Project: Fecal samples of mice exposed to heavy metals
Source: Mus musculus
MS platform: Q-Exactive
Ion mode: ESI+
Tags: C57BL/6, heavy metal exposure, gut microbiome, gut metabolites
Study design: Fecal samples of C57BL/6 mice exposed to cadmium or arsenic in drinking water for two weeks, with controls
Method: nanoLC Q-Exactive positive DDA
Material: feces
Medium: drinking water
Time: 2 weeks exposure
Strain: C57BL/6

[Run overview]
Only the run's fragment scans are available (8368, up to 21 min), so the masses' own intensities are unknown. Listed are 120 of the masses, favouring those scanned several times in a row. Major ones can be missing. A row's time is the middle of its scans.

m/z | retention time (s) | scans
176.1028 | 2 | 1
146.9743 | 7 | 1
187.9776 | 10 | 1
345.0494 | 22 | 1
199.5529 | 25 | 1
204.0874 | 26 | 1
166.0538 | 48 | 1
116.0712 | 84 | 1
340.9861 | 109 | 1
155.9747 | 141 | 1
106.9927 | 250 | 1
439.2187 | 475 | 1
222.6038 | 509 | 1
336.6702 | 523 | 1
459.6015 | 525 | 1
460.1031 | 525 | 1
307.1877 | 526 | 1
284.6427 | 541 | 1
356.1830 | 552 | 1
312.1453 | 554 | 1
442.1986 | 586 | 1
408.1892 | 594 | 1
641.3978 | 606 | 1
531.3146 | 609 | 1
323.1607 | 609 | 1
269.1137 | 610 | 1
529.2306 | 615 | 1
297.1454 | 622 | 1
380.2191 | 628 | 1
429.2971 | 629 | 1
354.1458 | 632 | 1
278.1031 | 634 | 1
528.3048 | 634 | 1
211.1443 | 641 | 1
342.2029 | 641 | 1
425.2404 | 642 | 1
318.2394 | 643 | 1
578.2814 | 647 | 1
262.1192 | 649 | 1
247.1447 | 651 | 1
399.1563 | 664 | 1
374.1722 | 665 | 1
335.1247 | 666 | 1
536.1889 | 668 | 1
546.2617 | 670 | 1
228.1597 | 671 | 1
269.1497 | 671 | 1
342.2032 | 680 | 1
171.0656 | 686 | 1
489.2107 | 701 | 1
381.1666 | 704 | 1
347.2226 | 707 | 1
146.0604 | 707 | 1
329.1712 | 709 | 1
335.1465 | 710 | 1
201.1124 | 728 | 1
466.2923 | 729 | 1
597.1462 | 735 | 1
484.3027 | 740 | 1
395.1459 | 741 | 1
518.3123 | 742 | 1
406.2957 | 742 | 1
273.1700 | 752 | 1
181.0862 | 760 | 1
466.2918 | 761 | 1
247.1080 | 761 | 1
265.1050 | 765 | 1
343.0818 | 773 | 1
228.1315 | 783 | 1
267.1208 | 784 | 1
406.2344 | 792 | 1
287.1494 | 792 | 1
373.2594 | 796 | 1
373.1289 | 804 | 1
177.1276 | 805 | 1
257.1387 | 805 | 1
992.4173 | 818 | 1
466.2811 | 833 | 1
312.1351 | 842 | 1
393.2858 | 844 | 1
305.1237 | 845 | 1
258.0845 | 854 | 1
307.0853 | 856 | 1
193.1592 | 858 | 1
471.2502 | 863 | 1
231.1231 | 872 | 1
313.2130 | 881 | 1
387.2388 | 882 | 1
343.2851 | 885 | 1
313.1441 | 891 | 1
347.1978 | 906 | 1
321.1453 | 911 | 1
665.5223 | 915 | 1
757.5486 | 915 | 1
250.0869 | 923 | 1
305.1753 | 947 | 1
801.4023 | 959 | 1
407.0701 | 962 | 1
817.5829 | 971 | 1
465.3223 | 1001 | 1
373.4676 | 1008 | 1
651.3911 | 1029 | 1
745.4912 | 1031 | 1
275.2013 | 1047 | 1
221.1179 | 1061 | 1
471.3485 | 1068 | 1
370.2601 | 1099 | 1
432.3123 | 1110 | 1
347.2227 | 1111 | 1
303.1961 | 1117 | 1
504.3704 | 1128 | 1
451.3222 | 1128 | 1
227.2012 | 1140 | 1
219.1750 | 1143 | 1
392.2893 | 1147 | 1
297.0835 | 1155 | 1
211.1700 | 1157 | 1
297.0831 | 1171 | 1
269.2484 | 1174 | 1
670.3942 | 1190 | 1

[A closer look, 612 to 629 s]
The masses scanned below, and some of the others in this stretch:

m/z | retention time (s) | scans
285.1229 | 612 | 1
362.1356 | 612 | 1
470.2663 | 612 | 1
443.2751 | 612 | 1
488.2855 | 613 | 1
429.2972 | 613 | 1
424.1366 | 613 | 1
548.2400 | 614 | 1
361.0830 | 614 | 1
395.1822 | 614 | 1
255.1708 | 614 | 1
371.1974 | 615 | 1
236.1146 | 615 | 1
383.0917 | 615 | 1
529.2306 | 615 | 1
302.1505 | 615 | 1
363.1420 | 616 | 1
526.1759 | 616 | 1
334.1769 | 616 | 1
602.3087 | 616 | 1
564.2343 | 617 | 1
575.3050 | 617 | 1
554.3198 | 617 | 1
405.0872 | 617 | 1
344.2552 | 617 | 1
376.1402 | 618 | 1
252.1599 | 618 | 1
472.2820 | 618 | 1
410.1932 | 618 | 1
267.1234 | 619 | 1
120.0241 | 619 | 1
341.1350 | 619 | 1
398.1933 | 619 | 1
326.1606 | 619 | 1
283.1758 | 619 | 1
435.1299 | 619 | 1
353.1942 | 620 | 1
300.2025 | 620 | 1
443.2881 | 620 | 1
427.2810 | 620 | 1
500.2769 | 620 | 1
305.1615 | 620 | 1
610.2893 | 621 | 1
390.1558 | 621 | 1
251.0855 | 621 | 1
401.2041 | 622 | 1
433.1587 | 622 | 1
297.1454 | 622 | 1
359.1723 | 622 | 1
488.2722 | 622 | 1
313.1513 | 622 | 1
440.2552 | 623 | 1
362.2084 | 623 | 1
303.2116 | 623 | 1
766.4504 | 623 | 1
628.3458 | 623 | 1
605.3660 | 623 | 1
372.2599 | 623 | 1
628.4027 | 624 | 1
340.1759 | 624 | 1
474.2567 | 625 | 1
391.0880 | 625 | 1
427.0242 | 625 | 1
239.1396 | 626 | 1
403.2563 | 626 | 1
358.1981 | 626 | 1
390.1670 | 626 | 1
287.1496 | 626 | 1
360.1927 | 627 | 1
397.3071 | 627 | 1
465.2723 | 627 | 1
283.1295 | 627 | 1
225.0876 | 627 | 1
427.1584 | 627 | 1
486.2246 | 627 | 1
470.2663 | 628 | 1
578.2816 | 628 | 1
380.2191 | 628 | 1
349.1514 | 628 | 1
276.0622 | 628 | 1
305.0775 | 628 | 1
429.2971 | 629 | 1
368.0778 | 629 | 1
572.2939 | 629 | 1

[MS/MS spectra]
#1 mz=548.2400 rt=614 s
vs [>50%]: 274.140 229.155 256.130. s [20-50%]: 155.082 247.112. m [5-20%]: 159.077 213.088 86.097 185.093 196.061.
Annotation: Best ion formula, uncertain: C22H38N5O9S+.
Peak formulas, by exact mass:
86.097 C5H12N+
155.082 C7H11N2O2+
159.077 C6H11N2O3+
185.093 C8H13N2O3+
196.061 C9H10NO4+
213.088 C9H13N2O4+
229.155 C11H21N2O3+
256.130 C11H18N3O4+
274.140 C11H20N3O5+

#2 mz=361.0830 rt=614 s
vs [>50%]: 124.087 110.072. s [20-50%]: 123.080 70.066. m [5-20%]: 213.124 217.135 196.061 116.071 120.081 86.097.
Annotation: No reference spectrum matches. Ranked ion formulas (unconfirmed): C12H17N4O7S+, score 0.13. Fragments with one fitting formula: 124.087 C6H10N3+, 120.081 C8H10N+, 116.071 C5H10NO2+, 110.072 C5H8N3+, 86.097 C5H12N+, 70.066 C4H8N+. Commonly read as 110.072 (histidine immonium), 70.066 (proline immonium), though other structures fit.

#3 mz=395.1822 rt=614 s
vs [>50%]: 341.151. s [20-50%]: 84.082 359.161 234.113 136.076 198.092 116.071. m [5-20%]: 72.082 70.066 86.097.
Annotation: C19H27N2O7+; most likely C19H26N2O7 as [M+H]+. No structure assigned. Class: Carboxylic acids and derivatives.
Peak formulas, by exact mass:
70.066 C4H8N+
72.082 C4H10N+
84.082 C5H10N+
86.097 C5H12N+
116.071 C5H10NO2+
136.076 C8H10NO+
198.092 C13H12NO+
234.113 C13H16NO3+
341.151 C19H21N2O4+ loss of 3 H2O
359.161 C19H23N2O5+ loss of 2 H2O

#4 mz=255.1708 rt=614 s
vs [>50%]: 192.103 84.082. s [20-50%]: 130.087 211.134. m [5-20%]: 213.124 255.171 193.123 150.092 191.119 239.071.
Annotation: Composition C13H23N2O3+; not identified further. Class: Carboxylic acids and derivatives.
Peak formulas, by exact mass:
84.082 C5H10N+
130.087 C6H12NO2+
150.092 C9H12NO+
191.119 C11H15N2O+
192.103 C11H14NO2+
193.123 C12H17O2+ loss of CH6N2O
211.134 C12H19O3+ loss of CH4N2
213.124 C10H17N2O3+ loss of C3H6
255.171 precursor

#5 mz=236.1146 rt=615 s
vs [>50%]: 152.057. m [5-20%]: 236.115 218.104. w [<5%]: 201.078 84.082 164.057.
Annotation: C10H14N5O2+; most likely C10H13N5O2 as [M+H]+. No structure assigned. Class: Imidazopyrimidines.
Peak formulas, by exact mass:
152.057 C5H6N5O+ loss of C5H8O
201.078 C10H9N4O+ loss of H2O + NH3
218.104 C10H12N5O+ loss of H2O
236.115 precursor

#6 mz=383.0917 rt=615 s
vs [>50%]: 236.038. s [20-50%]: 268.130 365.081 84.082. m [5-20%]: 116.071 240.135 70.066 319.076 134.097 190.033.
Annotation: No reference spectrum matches. Formula: undetermined. Precursor loses H2O to 365.081, CH2O2 + H2O to 319.076. Fragments with one fitting formula: 134.097 C9H12N+, 116.071 C5H10NO2+, 84.082 C5H10N+, 70.066 C4H8N+. Commonly read as 84.082 (lysine or pipecolate immonium), though other structures fit.

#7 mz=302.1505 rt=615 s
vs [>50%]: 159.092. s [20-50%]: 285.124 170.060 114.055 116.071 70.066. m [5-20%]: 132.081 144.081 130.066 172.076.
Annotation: [M+H]+ of C16H19N3O3. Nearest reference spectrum trp-pro, NC(Cc1c[nH]c2ccccc12)C(=O)N1CCCC1C(=O)O; the fit is partial, so an isomer is as likely. Belongs to Organic acids and derivatives / Carboxylic acids and derivatives.
Peak formulas, by exact mass:
132.081 C9H10N+
144.081 C10H10N+
159.092 C10H11N2+
170.060 C11H8NO+
285.124 C16H17N2O3+ loss of NH3

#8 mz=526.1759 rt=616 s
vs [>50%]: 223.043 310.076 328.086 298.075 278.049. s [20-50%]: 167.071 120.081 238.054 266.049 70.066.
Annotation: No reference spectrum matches. Ranked ion formulas (unconfirmed): C18H33NNaO15+, score 0.55. Top candidate: [M+Na]+ of C18H33NO15. If C18H33NNaO15+: fragment formulas: 328.086 C8H19NNaO11+, 310.076 C8H17NNaO10+, 298.075 C7H17NNaO10+, 278.049 C7H13NNaO9+, 266.049 C6H13NNaO9+, 238.054 C5H13NNaO8+, 223.043 C5H12NaO8+, 167.071 C9H11O3+, 120.081 C8H10N+, 70.066 C4H8N+.

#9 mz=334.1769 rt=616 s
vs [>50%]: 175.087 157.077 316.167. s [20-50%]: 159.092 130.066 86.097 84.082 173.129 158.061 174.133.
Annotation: Composition C17H24N3O4+; not identified further. Class: Carboxylic acids and derivatives.
Peak formulas, by exact mass:
84.082 C5H10N+
86.097 C5H12N+
130.066 C9H8N+
157.077 C10H9N2+
158.061 C10H8NO+
159.092 C10H11N2+
173.129 C8H17N2O2+
175.087 C10H11N2O+
316.167 C17H22N3O3+ loss of H2O

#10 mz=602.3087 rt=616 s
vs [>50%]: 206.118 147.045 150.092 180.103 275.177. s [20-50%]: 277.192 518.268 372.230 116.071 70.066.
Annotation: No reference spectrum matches. Ranked ion formulas (unconfirmed): C31H44N3O9+, score 0.17. Fragments with one fitting formula: 116.071 C5H10NO2+, 70.066 C4H8N+. Commonly read as 70.066 (proline immonium), though other structures fit.

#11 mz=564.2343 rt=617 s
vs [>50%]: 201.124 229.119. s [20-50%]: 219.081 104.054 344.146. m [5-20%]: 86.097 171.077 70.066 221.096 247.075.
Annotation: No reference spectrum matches. Formula: undetermined. Fragments with one fitting formula: 171.077 C7H11N2O3+, 86.097 C5H12N+, 70.066 C4H8N+. Commonly read as 86.097 (leucine or isoleucine immonium), 70.066 (proline immonium), though other structures fit.

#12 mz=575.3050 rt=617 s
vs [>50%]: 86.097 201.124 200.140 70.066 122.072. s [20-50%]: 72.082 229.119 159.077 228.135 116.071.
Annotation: C24H43N6O10+; most likely C24H42N6O10 as [M+H]+. No structure assigned.
Peak formulas, by exact mass:
70.066 C4H8N+
72.082 C4H10N+
86.097 C5H12N+
116.071 C5H10NO2+
122.072 C6H8N3+
159.077 C6H11N2O3+
200.140 C9H18N3O2+
201.124 C9H17N2O3+
228.135 C10H18N3O3+
229.119 C10H17N2O4+

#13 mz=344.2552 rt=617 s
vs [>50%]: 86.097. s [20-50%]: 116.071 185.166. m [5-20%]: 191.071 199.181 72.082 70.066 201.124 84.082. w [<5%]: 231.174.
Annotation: C17H34N3O4+; most likely C17H33N3O4 as [M+H]+. No structure assigned.
Peak formulas, by exact mass:
70.066 C4H8N+
72.082 C4H10N+
84.082 C5H10N+
86.097 C5H12N+
116.071 C5H10NO2+
185.166 C10H21N2O+
199.181 C11H23N2O+
201.124 C9H17N2O3+

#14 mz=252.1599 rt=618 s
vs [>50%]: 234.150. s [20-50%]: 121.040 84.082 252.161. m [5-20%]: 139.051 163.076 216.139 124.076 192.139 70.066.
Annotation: C14H22NO3+; most likely C14H21NO3 as [M+H]+. No structure assigned.
Peak formulas, by exact mass:
70.066 C4H8N+
84.082 C5H10N+
124.076 C7H10NO+
163.076 C10H11O2+ loss of C4H11NO
192.139 C12H18NO+ loss of C2H4O2
216.139 C14H18NO+ loss of 2 H2O
234.150 C14H20NO2+ loss of H2O
252.161 precursor

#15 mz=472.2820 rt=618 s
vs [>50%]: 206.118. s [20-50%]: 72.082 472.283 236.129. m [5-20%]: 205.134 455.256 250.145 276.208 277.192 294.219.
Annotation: C26H38N3O5+; most likely C26H37N3O5 as [M+H]+. No structure assigned. Class: Phenols.
Peak formulas, by exact mass:
72.082 C4H10N+
205.134 C12H17N2O+
206.118 C12H16NO2+
236.129 C13H18NO3+
250.145 C14H20NO3+
276.208 C16H26N3O+
277.192 C16H25N2O2+
294.219 C16H28N3O2+
455.256 C26H35N2O5+ loss of NH3
472.283 precursor
Ranked candidates for C26H37N3O5 [M+H]+:
COc1cc(CCC(=O)NCCCN(CCCCN)C(=O)CCc2ccc(O)cc2)ccc1O (in silico), p=12%
COc1cc(CCC(=O)N(CCCCN)CCCNC(=O)CCc2ccc(O)cc2)ccc1O (in silico), p=5%
other, p=83%

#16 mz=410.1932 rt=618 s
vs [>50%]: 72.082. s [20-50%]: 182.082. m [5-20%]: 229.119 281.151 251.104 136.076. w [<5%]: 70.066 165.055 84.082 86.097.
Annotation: C19H28N3O7+; most likely C19H27N3O7 as [M+H]+. No structure assigned.
Peak formulas, by exact mass:
72.082 C4H10N+
136.076 C8H10NO+
182.082 C9H12NO3+
229.119 C10H17N2O4+
251.104 C12H15N2O4+
281.151 C14H21N2O4+
Ranked candidates for C19H27N3O7 [M+H]+:
CC(C)C(NC(=O)CCC(N)C(=O)O)C(=O)NC(Cc1ccc(O)cc1)C(=O)O (in silico), p=7%
Val-Glu-Tyr, CC(C)C(N)C(=O)NC(CCC(=O)O)C(=O)NC(Cc1ccc(O)cc1)C(=O)O, p=5%
Glu-Val-Tyr, CC(C)C(NC(=O)C(N)CCC(=O)O)C(=O)NC(Cc1ccc(O)cc1)C(=O)O, p=3%
other, p=85%

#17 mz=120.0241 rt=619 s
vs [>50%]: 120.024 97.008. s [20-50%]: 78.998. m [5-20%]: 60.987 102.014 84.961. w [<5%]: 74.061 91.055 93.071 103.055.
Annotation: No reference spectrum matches. Formula: undetermined. Precursor loses H2O to 102.014.

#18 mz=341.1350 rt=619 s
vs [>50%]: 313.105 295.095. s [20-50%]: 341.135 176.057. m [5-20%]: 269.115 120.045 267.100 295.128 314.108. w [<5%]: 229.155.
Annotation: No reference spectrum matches. Ranked ion formulas (unconfirmed): C15H21N2O7+, score 0.89. Top candidate: [M+H]+ of C15H20N2O7. If C15H21N2O7+: assigned ions: 313.105 C13H17N2O7+, 295.095 C13H15N2O6+, 269.115 C12H17N2O5+, 267.100 C12H15N2O5+, 176.057 C6H10NO5+, 120.045 C7H6NO+. Precursor loses C2H4 to 313.105, C2H6O to 295.095.

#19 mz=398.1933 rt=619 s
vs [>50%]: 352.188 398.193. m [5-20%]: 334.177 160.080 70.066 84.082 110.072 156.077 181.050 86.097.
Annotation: Best ion formula, uncertain: C18H28N3O7+. This ion alone may not settle the call.
Peak formulas, by exact mass:
70.066 C4H8N+
84.082 C5H10N+
86.097 C5H12N+
110.072 C5H8N3+
156.077 C6H10N3O2+
181.050 C9H9O4+
334.177 C17H24N3O4+ loss of CH2O2 + H2O
352.188 C17H26N3O5+ loss of CH2O2
398.193 precursor

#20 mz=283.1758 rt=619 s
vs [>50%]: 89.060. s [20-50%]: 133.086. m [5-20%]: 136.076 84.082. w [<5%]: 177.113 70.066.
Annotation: Hexaethylene glycol, OCCOCCOCCOCCOCCOCCO; C12H26O7, [M+H]+. No standard was run. Class: Organooxygen compounds.
Peak formulas, by exact mass:
89.060 C4H9O2+ (piece *CCOCCO)
133.086 C6H13O3+ (piece *CCOCCOCCO)
Ranked candidates for C12H26O7 [M+H]+:
Hexaethylene glycol, OCCOCCOCCOCCOCCOCCO, p=92%
other, p=8%

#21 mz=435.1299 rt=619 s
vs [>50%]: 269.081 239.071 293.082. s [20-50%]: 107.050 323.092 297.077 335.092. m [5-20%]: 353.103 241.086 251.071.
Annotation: Composition C21H23O10+; not identified further.
Peak formulas, by exact mass:
107.050 C7H7O+
239.071 C15H11O3+
241.086 C15H13O3+
251.071 C16H11O3+
269.081 C16H13O4+
293.082 C18H13O4+
297.077 C17H13O5+
323.092 C19H15O5+
335.092 C20H15O5+
353.103 C20H17O6+

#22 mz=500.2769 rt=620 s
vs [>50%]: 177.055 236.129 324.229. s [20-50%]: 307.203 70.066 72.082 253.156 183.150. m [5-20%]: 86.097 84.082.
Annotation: C27H38N3O6+; most likely C27H37N3O6 as [M+H]+. No structure assigned.
Peak formulas, by exact mass:
70.066 C4H8N+
72.082 C4H10N+
84.082 C5H10N+
86.097 C5H12N+
177.055 C10H9O3+
183.150 C10H19N2O+
236.129 C13H18NO3+
253.156 C13H21N2O3+
307.203 C17H27N2O3+
324.229 C17H30N3O3+

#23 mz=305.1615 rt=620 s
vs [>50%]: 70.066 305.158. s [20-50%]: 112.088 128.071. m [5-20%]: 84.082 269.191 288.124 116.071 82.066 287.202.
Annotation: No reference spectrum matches. Ranked ion formulas (unconfirmed): C15H21N4O3+, score 0.85. Top candidate: [M+H]+ of C15H20N4O3. If C15H21N4O3+: fragments: 128.071 C6H10NO2+, 116.071 C5H10NO2+, 112.088 C5H10N3+, 84.082 C5H10N+, 82.066 C5H8N+, 70.066 C4H8N+.

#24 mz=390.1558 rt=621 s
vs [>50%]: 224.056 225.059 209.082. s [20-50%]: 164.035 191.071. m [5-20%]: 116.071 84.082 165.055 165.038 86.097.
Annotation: C20H24NO7+; most likely C20H23NO7 as [M+H]+. No structure assigned.
Peak formulas, by exact mass:
84.082 C5H10N+
86.097 C5H12N+
116.071 C5H10NO2+
164.035 C8H6NO3+
165.055 C9H9O3+
191.071 C11H11O3+
209.082 C11H13O4+
224.056 C10H10NO5+

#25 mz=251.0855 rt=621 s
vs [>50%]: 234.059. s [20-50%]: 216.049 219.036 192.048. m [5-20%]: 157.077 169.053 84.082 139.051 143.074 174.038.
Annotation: C12H15N2O2S+; most likely C12H14N2O2S as [M+H]+. No structure assigned.
Peak formulas, by exact mass:
84.082 C5H10N+
139.051 C6H7N2O2+
157.077 C10H9N2+ loss of C2H6O2S
174.038 C10H8NS+ loss of C2H7NO2
192.048 C10H10NOS+ loss of C2H5NO
216.049 C12H10NOS+ loss of H2O + NH3
219.036 C11H9NO2S+•
234.059 C12H12NO2S+ loss of NH3
Ranked candidates for C12H14N2O2S [M+H]+:
CSc1[nH]c2ccccc2c1CC(N)C(=O)O (in silico), p=18%
other, p=82%

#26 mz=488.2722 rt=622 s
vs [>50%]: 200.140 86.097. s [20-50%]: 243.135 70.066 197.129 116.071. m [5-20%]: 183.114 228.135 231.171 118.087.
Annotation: C21H38N5O8+; most likely C21H37N5O8 as [M+H]+. No structure assigned.
Peak formulas, by exact mass:
70.066 C4H8N+
86.097 C5H12N+
116.071 C5H10NO2+
118.087 C5H12NO2+
183.114 C9H15N2O2+
197.129 C10H17N2O2+
200.140 C9H18N3O2+
228.135 C10H18N3O3+
231.171 C11H23N2O3+
243.135 C11H19N2O4+

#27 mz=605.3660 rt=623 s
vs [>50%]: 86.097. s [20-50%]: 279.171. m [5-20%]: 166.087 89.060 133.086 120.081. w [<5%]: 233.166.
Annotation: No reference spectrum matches. Ranked ion formulas (unconfirmed): C29H53N2O11+, score 0.25. Fragments with one fitting formula: 120.081 C8H10N+, 89.060 C4H9O2+, 86.097 C5H12N+. Commonly read as 86.097 (leucine or isoleucine immonium), though other structures fit.

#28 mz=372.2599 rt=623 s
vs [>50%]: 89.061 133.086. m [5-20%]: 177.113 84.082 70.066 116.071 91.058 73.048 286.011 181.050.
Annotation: C16H38NO8+; most likely C16H34O8 as [M+NH4]+. No structure assigned. Class: Organooxygen compounds.
Peak formulas, by exact mass:
89.061 C4H9O2+
133.086 C6H13O3+
177.113 C8H17O4+
Ranked candidates for C16H34O8 [M+NH4]+:
CCOCCOCCOCCOCCOCCOCCOCCO, p=18%
CC(C)(C)OOCCOCCOCCOCCOCCOCCO (in silico), p=9%
other, p=73%

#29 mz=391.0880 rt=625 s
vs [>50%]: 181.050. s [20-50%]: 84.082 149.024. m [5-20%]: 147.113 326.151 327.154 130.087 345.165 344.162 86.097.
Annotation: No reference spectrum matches. Formula: undetermined. Fragments with one fitting formula: 147.113 C6H15N2O2+, 86.097 C5H12N+, 84.082 C5H10N+. Commonly read as 84.082 (lysine or pipecolate immonium), though other structures fit.

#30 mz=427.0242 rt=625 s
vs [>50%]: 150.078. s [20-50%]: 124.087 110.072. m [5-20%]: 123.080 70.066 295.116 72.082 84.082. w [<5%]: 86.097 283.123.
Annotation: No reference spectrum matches. Formula: undetermined. Fragments with one fitting formula: 124.087 C6H10N3+, 110.072 C5H8N3+, 84.082 C5H10N+, 72.082 C4H10N+, 70.066 C4H8N+. Commonly read as 110.072 (histidine immonium), though other structures fit.

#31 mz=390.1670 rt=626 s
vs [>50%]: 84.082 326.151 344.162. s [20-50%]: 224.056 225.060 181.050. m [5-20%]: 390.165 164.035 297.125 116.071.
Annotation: Composition C19H24N3O6+; not identified further.
Peak formulas, by exact mass:
84.082 C5H10N+
116.071 C5H10NO2+
164.035 C8H6NO3+
181.050 C9H9O4+
224.056 C10H10NO5+
297.125 C17H17N2O3+ loss of C2H7NO3
326.151 C18H20N3O3+ loss of CH2O2 + H2O
344.162 C18H22N3O4+ loss of CH2O2
390.165 precursor

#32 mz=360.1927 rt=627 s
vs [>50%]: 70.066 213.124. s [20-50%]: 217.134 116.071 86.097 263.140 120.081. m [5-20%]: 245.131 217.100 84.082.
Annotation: Tentatively Phe-Pro-Pro, NC(Cc1ccccc1)C(=O)N1CCCC1C(=O)N1CCCC1C(=O)O or a related isomer (C19H25N3O4, [M+H]+). Class: Polypeptides.
Peak formulas, by exact mass:
70.066 C4H8N+
84.082 C5H10N+
86.097 C5H12N+
116.071 C5H10NO2+
120.081 C8H10N+
213.124 C10H17N2O3+
217.134 C13H17N2O+
245.131 C14H17N2O2+
263.140 C14H19N2O3+ loss of C5H7NO
Ranked candidates for C19H25N3O4 [M+H]+:
Phe-Pro-Pro, NC(Cc1ccccc1)C(=O)N1CCCC1C(=O)N1CCCC1C(=O)O, p=30%
Pro-Phe-Pro, O=C(NC(Cc1ccccc1)C(=O)N1CCCC1C(=O)O)C1CCCN1, p=8%
other, p=62%

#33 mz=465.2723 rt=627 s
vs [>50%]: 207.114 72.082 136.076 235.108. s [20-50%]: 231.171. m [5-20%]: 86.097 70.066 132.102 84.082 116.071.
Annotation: Composition C23H37N4O6+; not identified further.
Peak formulas, by exact mass:
70.066 C4H8N+
72.082 C4H10N+
84.082 C5H10N+
86.097 C5H12N+
116.071 C5H10NO2+
132.102 C6H14NO2+
136.076 C8H10NO+
207.114 C11H15N2O2+
231.171 C11H23N2O3+
235.108 C12H15N2O3+

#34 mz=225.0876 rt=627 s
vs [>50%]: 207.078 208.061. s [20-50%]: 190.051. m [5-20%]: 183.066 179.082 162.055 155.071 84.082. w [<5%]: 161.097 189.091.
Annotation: Composition C10H13N2O4+; not identified further.
Peak formulas, by exact mass:
84.082 C5H10N+
155.071 C8H11O3+ loss of C2H2N2O
162.055 C9H8NO2+ loss of CH5NO2
179.082 C9H11N2O2+ loss of CH2O2
183.066 C9H11O4+ loss of CH2N2
190.051 C10H8NO3+ loss of H2O + NH3
207.078 C10H11N2O3+ loss of H2O
208.061 C10H10NO4+ loss of NH3

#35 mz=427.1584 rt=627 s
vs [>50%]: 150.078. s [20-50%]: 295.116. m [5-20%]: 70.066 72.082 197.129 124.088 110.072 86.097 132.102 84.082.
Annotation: Tentatively CC(O)C(NC(=O)N(C)c1ncnc2c1ncn2C1OC(CO)C(O)C1O)C(=O)O or a related isomer (C16H22N6O8, [M+H]+). Class: Purine nucleosides.
Peak formulas, by exact mass:
70.066 C4H8N+
72.082 C4H10N+
84.082 C5H10N+
86.097 C5H12N+
110.072 C5H8N3+
124.088 C6H10N3+
132.102 C6H14NO2+
197.129 C10H17N2O2+
295.116 C11H15N6O4+
Ranked candidates for C16H22N6O8 [M+H]+:
CC(O)C(NC(=O)N(C)c1ncnc2c1ncn2C1OC(CO)C(O)C1O)C(=O)O, p=37%
CN(C(=O)NC1OCC(O)C1O)c1ncnc2c1ncn2C1OC(CO)C(O)C1O, p=4%
CC(O)C(NC(=O)N(C)c1ncnc2c1ncn2C1(CO)OCC(O)C1O)C(=O)O, p=3%
other, p=56%

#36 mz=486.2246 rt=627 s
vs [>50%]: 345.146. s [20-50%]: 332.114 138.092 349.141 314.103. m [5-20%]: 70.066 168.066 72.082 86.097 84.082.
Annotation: Best ion formula, uncertain: C25H32N3O7+.
Peak formulas, by exact mass:
70.066 C4H8N+
72.082 C4H10N+
84.082 C5H10N+
86.097 C5H12N+
138.092 C8H12NO+
168.066 C8H10NO3+
314.103 C17H16NO5+
332.114 C17H18NO6+
345.146 C18H21N2O5+
349.141 C17H21N2O6+

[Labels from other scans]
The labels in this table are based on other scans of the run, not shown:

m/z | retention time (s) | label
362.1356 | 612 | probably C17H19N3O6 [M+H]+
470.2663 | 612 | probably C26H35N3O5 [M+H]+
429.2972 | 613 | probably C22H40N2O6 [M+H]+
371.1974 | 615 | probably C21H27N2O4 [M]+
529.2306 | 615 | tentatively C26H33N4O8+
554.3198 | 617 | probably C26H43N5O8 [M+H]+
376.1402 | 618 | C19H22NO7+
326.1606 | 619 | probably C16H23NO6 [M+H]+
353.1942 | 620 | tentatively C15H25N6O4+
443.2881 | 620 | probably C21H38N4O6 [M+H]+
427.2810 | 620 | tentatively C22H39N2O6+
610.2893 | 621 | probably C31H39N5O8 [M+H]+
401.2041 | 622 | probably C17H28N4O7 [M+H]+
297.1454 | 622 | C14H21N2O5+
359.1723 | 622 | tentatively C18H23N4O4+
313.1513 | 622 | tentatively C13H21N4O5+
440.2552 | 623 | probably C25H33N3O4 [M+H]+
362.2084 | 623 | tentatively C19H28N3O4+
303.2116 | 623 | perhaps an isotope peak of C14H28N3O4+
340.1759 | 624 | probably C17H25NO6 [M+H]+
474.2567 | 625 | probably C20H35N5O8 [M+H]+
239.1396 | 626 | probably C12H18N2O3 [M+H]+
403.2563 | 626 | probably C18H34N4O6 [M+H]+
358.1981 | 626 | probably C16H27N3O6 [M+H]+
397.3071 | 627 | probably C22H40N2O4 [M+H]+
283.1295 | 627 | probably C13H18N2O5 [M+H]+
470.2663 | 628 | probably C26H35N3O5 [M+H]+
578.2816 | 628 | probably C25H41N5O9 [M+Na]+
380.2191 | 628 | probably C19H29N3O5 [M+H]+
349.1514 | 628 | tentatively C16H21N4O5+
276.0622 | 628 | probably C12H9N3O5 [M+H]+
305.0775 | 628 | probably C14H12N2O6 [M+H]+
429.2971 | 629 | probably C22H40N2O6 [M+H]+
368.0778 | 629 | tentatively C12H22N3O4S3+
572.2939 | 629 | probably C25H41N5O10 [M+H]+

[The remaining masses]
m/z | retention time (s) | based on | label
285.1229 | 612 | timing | probably [M+H-NH3]+ of the molecule that gives 302.1505 (tentatively trp-pro or an isomer)
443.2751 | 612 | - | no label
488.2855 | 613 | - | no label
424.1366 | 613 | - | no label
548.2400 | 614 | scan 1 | tentatively C22H38N5O9S+
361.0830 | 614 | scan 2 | no label
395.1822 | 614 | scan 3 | probably C19H26N2O7 [M+H]+
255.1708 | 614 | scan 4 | C13H23N2O3+
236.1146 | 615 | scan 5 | probably C10H13N5O2 [M+H]+
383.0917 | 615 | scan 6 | no label
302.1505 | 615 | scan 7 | tentatively trp-pro or an isomer, C16H19N3O3 [M+H]+
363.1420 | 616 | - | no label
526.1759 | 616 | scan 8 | no label
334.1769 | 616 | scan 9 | C17H24N3O4+
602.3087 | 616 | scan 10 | no label
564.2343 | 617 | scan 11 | no label
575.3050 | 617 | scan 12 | probably C24H42N6O10 [M+H]+
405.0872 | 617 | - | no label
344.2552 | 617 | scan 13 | probably C17H33N3O4 [M+H]+
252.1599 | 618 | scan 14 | probably C14H21NO3 [M+H]+
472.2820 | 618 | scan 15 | probably C26H37N3O5 [M+H]+
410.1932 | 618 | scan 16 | probably C19H27N3O7 [M+H]+
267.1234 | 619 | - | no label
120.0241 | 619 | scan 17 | no label
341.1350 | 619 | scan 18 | no label
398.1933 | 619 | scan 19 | tentatively C18H28N3O7+
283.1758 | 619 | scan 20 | Hexaethylene glycol, C12H26O7 [M+H]+, usually a lab contaminant
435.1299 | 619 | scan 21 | C21H23O10+
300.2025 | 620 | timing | probably [M+NH4]+ of the molecule that gives 283.1758 (Hexaethylene glycol), usually a lab contaminant
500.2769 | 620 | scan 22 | probably C27H37N3O6 [M+H]+
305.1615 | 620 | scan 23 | no label
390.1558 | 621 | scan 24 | probably C20H23NO7 [M+H]+
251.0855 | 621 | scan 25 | probably C12H14N2O2S [M+H]+
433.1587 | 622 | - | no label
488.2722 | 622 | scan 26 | probably C21H37N5O8 [M+H]+
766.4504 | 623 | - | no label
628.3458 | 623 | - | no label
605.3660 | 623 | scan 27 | no label
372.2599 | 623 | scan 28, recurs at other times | probably C16H34O8 [M+NH4]+ (perhaps background, or a peak's tail)
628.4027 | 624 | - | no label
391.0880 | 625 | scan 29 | no label
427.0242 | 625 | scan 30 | no label
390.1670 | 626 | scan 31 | C19H24N3O6+
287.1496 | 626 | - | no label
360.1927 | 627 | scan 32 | tentatively Phe-Pro-Pro or an isomer, C19H25N3O4 [M+H]+
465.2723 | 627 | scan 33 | C23H37N4O6+
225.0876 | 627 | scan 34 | C10H13N2O4+
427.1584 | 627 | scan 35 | tentatively CC(O)C(NC(=O)N(C)c1ncnc2c1ncn2C1OC(CO)C(O)C1O)C(=O)O or an isomer, C16H22N6O8 [M+H]+
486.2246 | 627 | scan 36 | tentatively C25H32N3O7+

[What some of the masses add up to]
- At 615 s, 2 masses probably come from one molecule, tentatively trp-pro or an isomer (C16H19N3O3): 302.1505 [M+H]+ and 285.1229 [M+H-NH3]+.
- At 619 s, 2 masses probably come from one molecule, Hexaethylene glycol (C12H26O7), usually a lab contaminant: 283.1758 [M+H]+ and 300.2025 [M+NH4]+.